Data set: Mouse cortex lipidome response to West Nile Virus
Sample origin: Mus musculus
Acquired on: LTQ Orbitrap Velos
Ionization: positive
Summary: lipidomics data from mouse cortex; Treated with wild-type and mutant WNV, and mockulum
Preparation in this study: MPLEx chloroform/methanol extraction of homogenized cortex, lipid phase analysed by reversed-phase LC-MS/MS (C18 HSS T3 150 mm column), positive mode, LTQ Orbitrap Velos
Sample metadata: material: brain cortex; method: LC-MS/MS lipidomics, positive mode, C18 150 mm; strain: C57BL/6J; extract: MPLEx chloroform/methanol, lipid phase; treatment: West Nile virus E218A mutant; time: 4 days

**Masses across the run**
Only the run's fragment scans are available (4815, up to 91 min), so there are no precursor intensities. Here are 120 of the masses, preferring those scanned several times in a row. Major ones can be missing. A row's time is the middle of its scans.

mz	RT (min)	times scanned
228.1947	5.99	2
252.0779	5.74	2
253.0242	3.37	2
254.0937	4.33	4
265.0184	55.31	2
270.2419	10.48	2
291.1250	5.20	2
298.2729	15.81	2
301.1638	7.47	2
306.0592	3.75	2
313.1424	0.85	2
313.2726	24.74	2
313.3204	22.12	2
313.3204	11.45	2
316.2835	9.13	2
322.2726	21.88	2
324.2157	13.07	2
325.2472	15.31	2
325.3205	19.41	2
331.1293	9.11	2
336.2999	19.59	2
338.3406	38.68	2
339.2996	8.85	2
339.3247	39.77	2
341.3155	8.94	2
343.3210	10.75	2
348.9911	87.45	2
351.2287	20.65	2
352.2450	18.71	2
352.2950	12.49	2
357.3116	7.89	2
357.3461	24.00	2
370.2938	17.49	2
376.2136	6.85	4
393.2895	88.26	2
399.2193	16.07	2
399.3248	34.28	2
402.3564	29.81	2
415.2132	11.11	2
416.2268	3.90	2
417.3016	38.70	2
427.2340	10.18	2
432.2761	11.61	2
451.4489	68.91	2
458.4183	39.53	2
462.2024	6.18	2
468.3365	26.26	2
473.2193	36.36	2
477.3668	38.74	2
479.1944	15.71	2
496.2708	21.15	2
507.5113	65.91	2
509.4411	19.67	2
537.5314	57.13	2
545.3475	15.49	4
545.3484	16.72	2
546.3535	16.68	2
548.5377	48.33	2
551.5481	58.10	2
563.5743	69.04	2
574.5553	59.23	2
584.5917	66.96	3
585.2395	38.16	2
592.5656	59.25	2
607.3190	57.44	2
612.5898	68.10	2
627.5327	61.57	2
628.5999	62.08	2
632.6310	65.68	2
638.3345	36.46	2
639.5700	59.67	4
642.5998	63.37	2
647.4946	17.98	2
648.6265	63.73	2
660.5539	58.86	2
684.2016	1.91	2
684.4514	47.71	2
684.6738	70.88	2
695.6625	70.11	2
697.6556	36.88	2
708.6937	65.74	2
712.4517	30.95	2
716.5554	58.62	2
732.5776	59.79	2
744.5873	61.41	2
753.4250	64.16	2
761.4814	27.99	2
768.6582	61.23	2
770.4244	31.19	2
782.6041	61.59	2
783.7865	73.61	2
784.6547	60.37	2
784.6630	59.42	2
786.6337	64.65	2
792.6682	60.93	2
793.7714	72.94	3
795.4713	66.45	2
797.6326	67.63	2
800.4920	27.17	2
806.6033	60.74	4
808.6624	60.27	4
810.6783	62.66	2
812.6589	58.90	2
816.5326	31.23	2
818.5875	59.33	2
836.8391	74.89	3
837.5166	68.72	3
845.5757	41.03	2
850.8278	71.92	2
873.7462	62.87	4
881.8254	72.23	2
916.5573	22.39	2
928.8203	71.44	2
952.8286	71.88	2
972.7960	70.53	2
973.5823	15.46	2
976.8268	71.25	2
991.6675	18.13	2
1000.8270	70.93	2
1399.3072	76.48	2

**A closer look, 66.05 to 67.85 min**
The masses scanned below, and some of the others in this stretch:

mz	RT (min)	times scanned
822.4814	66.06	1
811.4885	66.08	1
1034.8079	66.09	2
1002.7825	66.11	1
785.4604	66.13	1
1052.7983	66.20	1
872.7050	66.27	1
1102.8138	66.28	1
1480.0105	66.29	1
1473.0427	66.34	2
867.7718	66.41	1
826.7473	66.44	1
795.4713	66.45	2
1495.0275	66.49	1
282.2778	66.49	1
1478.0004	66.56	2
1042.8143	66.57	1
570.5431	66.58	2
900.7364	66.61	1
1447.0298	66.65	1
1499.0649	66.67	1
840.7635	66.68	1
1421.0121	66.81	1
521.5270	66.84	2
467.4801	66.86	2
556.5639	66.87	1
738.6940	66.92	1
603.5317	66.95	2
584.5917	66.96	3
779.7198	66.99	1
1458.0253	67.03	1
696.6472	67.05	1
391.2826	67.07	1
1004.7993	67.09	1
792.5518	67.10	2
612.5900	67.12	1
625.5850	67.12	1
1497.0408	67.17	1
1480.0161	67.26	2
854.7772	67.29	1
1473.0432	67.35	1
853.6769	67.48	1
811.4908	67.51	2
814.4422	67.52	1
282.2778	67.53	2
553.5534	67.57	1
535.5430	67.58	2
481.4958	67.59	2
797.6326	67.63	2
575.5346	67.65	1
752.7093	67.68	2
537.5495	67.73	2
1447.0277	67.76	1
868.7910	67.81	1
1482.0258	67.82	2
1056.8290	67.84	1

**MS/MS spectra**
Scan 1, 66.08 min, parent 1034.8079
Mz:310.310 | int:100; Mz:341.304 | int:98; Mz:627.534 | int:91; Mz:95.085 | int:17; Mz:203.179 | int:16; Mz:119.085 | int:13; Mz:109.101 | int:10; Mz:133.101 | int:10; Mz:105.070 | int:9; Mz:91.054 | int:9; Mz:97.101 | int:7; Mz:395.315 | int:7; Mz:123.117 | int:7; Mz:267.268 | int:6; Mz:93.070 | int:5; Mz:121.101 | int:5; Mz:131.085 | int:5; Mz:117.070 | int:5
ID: Low-mass fragments fit 133.101 C10H13+, 131.085 C10H11+, 123.117 C9H15+, 121.101 C9H13+, 119.085 C9H11+, 109.101 C8H13+, 105.070 C8H9+, 97.101 C7H13+, 95.085 C7H11+, 93.070 C7H9+, 91.054 C7H7+.

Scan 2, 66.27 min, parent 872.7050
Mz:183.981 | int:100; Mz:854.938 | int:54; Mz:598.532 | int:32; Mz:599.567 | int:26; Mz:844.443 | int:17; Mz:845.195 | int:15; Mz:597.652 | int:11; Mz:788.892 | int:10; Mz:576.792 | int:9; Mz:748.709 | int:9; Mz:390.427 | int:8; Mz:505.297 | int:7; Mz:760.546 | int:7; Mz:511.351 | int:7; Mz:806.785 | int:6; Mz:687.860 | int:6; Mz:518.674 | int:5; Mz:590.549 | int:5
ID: Ion formula probably C50H99NO8P+. This scan alone may not settle the call.

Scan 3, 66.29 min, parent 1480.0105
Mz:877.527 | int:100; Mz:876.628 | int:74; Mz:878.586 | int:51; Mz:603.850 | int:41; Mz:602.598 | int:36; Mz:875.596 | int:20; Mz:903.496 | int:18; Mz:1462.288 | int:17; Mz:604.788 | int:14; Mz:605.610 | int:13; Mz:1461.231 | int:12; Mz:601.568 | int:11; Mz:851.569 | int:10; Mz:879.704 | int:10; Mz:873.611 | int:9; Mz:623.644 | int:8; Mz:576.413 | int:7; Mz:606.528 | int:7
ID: Ion formula probably C81H148NaO17P2+. What was isolated is the M+2 isotope of that ion.

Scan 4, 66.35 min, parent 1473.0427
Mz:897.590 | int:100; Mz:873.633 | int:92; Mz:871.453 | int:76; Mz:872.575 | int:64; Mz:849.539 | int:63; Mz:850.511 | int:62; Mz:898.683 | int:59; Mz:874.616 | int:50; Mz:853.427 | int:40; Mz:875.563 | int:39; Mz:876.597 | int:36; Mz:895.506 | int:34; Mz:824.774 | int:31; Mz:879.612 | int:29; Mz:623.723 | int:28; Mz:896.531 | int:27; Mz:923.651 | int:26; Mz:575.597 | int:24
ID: Ion formula probably C81H152NO17P2+. Another ion of the same compound would help confirm this. Much of the strong signal is not assigned to this ion.

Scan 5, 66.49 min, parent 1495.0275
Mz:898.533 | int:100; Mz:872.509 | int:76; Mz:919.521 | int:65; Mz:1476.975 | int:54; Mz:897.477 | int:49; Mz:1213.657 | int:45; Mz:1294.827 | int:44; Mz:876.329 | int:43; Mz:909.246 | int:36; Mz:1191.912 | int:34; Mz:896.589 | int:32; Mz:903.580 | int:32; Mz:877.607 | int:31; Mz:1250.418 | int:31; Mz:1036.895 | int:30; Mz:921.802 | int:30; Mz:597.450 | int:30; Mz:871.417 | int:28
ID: Ion formula probably C81H151NNaO17P2+. Another ion of the same compound would help confirm this. Much of the strong signal is not assigned to this ion.

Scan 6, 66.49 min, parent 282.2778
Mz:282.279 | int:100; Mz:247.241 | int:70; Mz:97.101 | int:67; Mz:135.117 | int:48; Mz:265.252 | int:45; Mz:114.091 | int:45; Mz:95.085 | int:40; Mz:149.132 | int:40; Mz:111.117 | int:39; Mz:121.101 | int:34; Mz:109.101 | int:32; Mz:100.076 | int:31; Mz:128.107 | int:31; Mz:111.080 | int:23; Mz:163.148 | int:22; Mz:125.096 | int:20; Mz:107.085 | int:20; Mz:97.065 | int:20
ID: Tentatively the lipid FA 18:1 amide (C18H35NO, [M+H]+). Estimated probability 0.53.
Annotated peaks: 95.085: C7H11+; 97.065: C6H9O+; 97.101: C7H13+; 100.076: C5H10NO+; 107.085: C8H11+; 109.101: C8H13+; 111.080: C7H11O+; 111.117: C8H15+; 114.091: C6H12NO+; 121.101: C9H13+; 125.096: C8H13O+; 128.107: C7H14NO+; 135.117: C10H15+; 149.132: C11H17+; 247.241: C18H31+ (loss of H2O + NH3); 265.252: C18H33O+ (loss of NH3); 282.279: C18H36NO+ (precursor)

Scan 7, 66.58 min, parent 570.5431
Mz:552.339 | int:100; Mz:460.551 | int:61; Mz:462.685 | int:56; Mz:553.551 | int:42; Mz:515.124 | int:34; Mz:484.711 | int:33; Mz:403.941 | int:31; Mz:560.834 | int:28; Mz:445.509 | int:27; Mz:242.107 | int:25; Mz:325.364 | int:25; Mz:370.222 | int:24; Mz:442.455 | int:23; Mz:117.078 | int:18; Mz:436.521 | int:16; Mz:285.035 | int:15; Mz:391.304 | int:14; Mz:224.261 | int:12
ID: Ion formula probably C35H72NO4+. This scan alone may not settle the call.

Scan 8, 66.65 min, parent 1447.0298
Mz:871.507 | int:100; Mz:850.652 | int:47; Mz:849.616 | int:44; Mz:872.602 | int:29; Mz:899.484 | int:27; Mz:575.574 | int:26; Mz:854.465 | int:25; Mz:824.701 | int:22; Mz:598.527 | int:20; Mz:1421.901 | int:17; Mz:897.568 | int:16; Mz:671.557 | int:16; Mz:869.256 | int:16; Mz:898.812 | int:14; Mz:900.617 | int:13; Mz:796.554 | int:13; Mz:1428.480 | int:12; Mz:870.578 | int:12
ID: Ion formula probably C79H150NO17P2+. Another ion of the same compound would help confirm this. Much of the strong signal is not assigned to this ion.

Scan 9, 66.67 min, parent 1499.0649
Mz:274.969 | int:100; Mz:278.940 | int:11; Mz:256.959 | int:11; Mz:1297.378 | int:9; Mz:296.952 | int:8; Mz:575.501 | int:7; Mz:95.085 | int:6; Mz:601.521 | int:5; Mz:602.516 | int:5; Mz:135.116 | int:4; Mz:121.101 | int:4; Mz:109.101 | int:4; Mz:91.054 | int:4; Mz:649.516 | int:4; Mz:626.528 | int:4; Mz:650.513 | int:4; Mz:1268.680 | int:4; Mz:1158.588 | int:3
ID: Ion formula probably C83H154NO17P2+. This scan alone may not settle the call. Estimated probability 0.72.
Annotated peaks: 95.085: C7H11+; 135.116: C10H15+

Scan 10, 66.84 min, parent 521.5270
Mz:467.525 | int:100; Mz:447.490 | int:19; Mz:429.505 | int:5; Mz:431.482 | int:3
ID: Likely inorganic or metal-containing ion. This scan alone may not settle the call. Estimated probability 0.78.

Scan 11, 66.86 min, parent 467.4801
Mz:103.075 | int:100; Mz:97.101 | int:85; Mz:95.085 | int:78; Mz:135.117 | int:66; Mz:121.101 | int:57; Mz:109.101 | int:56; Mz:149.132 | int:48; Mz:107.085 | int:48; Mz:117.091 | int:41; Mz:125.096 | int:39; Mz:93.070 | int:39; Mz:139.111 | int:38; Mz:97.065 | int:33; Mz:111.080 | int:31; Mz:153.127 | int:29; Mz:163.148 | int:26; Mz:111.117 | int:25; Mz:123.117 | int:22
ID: C31H63O2+; most likely C31H62O2 as [M+H]+. No structure assigned. Estimated probability 0.76.
Structure candidates for C31H62O2 [M+H]+, most likely first: Methyl triacontanoate, CCCCCCCCCCCCCCCCCCCCCCCCCCCCCC(=O)OC, p=0.12; other, p=0.88
Annotated peaks: 93.070: C7H9+; 95.085: C7H11+; 97.065: C6H9O+; 97.101: C7H13+; 103.075: C5H11O2+; 107.085: C8H11+; 109.101: C8H13+; 111.080: C7H11O+; 111.117: C8H15+; 117.091: C6H13O2+; 121.101: C9H13+; 123.117: C9H15+; 125.096: C8H13O+; 135.117: C10H15+; 139.111: C9H15O+; 149.132: C11H17+; 153.127: C10H17O+; 163.148: C12H19+

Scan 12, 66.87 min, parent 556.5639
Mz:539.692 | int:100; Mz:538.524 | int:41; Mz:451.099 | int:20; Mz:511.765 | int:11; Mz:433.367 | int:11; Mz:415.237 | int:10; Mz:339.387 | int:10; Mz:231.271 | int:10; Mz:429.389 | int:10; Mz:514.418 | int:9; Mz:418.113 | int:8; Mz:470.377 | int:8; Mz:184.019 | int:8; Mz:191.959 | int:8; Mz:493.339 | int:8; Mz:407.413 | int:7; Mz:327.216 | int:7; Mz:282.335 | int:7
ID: Ion formula probably C35H74NO3+. This scan alone may not settle the call.

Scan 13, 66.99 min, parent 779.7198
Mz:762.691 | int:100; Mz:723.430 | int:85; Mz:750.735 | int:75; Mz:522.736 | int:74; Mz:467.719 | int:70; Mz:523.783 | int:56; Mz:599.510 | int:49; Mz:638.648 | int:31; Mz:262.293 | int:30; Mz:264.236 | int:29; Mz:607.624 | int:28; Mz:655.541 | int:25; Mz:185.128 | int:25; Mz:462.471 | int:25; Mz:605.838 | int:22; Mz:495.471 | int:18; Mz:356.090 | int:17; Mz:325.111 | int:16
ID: Ion formula probably C48H95N2O5+. Another ion of the same compound would help confirm this.

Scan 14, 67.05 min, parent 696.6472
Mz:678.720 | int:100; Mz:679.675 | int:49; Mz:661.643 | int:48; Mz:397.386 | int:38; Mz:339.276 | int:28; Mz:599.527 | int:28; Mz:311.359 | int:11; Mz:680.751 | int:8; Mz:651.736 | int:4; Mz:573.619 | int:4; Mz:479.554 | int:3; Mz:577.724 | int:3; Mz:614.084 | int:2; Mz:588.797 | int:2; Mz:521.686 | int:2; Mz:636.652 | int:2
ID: Ion formula probably C43H86NO5+. Much of the strong signal is not assigned to this ion.

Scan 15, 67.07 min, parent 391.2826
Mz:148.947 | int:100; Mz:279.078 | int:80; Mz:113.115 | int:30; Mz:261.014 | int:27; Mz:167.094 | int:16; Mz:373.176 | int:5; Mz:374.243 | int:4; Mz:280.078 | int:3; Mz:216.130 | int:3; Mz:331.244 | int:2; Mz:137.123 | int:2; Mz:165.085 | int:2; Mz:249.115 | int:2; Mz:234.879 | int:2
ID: The ion is C24H39O4+. This scan alone may not settle the call. Much of the strong signal is not assigned to this ion.

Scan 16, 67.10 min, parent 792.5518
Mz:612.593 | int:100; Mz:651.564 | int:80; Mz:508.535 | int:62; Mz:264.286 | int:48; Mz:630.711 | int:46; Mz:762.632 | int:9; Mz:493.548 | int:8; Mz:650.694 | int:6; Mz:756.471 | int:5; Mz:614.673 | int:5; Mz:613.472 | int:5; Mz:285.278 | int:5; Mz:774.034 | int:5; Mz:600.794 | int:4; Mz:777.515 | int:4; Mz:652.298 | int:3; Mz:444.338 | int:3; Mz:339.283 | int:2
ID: Ion formula probably C45H79NO8P+. Much of the strong signal is not assigned to this ion.

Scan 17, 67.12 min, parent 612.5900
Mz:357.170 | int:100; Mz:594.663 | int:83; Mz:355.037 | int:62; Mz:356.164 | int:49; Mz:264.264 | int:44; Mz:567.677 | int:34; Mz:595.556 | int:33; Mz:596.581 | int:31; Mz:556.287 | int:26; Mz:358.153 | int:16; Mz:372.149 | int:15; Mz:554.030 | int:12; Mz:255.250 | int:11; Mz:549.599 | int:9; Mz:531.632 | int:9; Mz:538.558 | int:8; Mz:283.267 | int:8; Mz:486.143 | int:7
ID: C38H78NO4+; most likely C38H74O4 as [M+NH4]+. No structure assigned. Much of the strong signal is not assigned to this ion.

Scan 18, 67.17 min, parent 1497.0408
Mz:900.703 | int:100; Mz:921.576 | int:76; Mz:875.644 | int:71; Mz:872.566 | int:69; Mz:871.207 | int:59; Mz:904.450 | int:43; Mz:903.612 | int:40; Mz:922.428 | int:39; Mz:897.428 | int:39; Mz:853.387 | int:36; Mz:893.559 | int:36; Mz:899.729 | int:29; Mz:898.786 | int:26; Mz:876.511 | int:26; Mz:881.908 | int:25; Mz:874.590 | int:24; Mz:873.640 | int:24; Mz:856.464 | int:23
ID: Ion formula probably C81H153NNaO17P2+. Another ion of the same compound would help confirm this. Much of the strong signal is not assigned to this ion.

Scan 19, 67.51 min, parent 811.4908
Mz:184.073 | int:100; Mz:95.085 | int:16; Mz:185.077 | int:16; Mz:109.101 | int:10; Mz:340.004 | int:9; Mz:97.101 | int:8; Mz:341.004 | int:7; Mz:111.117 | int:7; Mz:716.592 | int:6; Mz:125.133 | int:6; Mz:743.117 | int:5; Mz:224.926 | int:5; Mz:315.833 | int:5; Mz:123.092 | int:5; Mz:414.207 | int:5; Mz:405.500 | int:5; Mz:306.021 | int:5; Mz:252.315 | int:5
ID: Low-mass fragments fit 123.092 C7H11N2+, 111.117 C8H15+, 109.101 C8H13+, 97.101 C7H13+, 95.085 C7H11+.

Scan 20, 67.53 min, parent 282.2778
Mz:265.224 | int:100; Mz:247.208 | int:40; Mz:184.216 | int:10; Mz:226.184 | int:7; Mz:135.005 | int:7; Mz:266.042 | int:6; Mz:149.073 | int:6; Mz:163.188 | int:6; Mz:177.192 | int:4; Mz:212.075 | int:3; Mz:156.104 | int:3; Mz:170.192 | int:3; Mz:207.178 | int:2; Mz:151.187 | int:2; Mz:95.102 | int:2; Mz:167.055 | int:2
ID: Ion formula probably C18H36NO+. Much of the strong signal is not assigned to this ion.

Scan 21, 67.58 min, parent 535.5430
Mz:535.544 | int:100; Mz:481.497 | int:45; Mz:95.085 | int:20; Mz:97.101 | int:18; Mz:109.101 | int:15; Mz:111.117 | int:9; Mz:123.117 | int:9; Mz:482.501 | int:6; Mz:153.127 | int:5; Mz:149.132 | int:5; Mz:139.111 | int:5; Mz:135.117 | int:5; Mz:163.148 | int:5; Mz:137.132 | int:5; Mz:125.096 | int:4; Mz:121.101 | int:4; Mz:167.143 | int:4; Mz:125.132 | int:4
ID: Ion formula probably C36H71O2+. Another ion of the same compound would help confirm this. Estimated probability 0.64.
Annotated peaks: 95.085: C7H11+; 97.101: C7H13+; 109.101: C8H13+; 111.117: C8H15+; 121.101: C9H13+; 123.117: C9H15+; 125.096: C8H13O+; 125.132: C9H17+; 135.117: C10H15+; 137.132: C10H17+; 139.111: C9H15O+; 149.132: C11H17+; 153.127: C10H17O+; 163.148: C12H19+; 167.143: C11H19O+; 481.497: C32H65O2+ (loss of C4H6); 535.544: C36H71O2+ (precursor)

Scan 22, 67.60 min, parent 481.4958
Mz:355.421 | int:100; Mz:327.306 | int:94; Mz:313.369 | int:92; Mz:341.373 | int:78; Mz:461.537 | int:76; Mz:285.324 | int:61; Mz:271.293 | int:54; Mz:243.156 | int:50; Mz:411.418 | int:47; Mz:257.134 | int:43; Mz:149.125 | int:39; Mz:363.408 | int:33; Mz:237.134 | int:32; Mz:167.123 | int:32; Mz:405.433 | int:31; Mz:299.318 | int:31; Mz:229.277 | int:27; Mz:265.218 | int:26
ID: Ion formula probably C32H65O2+. This scan alone may not settle the call. Much of the strong signal is not assigned to this ion.

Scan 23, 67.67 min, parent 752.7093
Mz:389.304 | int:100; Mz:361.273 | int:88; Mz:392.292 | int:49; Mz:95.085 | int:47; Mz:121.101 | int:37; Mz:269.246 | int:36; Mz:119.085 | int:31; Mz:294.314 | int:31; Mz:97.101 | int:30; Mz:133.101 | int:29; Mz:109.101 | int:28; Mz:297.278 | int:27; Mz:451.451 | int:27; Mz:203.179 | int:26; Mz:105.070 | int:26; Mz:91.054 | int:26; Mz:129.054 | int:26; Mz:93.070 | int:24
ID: Ion formula probably C47H94NO5+. This scan alone may not settle the call. Estimated probability 0.77.
Annotated peaks: 91.054: C7H7+; 93.070: C7H9+; 95.085: C7H11+; 97.101: C7H13+; 105.070: C8H9+; 109.101: C8H13+; 119.085: C9H11+; 121.101: C9H13+; 129.054: C6H9O3+; 133.101: C10H13+; 203.179: C15H23+; 269.246: C17H33O2+; 294.314: C20H40N+; 297.278: C19H37O2+; 361.273: C23H37O3+; 389.304: C25H41O3+; 451.451: C30H59O2+

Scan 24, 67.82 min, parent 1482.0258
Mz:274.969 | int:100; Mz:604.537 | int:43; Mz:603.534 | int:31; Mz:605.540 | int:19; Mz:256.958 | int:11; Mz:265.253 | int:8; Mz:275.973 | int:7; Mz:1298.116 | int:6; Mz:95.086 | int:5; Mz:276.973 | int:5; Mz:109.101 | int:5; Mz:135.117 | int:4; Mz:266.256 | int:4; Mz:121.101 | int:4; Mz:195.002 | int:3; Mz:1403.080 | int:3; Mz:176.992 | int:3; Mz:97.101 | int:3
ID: Ion formula probably C81H150NaO17P2+. What was isolated is the M+2 isotope of that ion. Estimated probability 0.72.

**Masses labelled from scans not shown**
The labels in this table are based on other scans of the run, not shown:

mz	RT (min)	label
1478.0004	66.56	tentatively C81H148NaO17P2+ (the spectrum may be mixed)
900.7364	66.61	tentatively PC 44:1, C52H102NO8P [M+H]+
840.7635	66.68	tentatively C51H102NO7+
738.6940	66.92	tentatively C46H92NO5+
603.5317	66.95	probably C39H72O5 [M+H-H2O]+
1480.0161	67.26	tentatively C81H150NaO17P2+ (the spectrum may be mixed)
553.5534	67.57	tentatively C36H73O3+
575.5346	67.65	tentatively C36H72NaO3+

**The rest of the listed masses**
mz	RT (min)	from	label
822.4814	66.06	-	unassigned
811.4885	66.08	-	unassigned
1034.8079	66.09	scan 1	unassigned
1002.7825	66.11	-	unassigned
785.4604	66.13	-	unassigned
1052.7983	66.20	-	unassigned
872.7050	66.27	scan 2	tentatively C50H99NO8P+
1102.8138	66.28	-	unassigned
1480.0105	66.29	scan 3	perhaps an isotope peak of C81H148NaO17P2+
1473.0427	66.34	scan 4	tentatively C81H152NO17P2+ (the spectrum may be mixed)
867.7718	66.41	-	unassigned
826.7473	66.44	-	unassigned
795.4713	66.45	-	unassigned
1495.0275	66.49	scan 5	tentatively C81H151NNaO17P2+ (the spectrum may be mixed)
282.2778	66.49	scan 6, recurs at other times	tentatively FA 18:1 amide, C18H35NO [M+H]+, usually a lab contaminant (perhaps background, or a peak's tail)
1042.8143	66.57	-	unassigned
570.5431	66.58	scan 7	tentatively C35H72NO4+
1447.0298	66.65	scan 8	tentatively C79H150NO17P2+ (the spectrum may be mixed)
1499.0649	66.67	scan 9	tentatively C83H154NO17P2+
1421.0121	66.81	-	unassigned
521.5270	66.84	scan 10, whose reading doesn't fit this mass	unassigned
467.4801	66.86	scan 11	probably C31H62O2 [M+H]+
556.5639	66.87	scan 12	tentatively C35H74NO3+
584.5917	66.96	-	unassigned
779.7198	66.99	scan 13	tentatively C48H95N2O5+
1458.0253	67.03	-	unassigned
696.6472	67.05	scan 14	tentatively C43H86NO5+ (the spectrum may be mixed)
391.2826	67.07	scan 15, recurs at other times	probably C24H39O4+ (the spectrum may be mixed) (perhaps background, or a peak's tail)
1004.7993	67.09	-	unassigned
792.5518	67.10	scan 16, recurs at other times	tentatively C45H79NO8P+ (the spectrum may be mixed) (perhaps background, or a peak's tail)
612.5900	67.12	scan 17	probably C38H74O4 [M+NH4]+ (the spectrum may be mixed)
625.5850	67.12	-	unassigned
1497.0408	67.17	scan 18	tentatively C81H153NNaO17P2+ (the spectrum may be mixed)
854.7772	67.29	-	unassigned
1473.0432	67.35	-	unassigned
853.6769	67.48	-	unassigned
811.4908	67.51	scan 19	unassigned
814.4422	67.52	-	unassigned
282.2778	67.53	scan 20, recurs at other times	tentatively C18H36NO+ (the spectrum may be mixed) (perhaps background, or a peak's tail)
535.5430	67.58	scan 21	tentatively C36H71O2+
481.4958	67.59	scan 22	tentatively C32H65O2+ (the spectrum may be mixed)
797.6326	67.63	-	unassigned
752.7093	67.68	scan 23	tentatively C47H94NO5+
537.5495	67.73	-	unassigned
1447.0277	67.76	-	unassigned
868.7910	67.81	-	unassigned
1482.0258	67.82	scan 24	perhaps an isotope peak of C81H150NaO17P2+
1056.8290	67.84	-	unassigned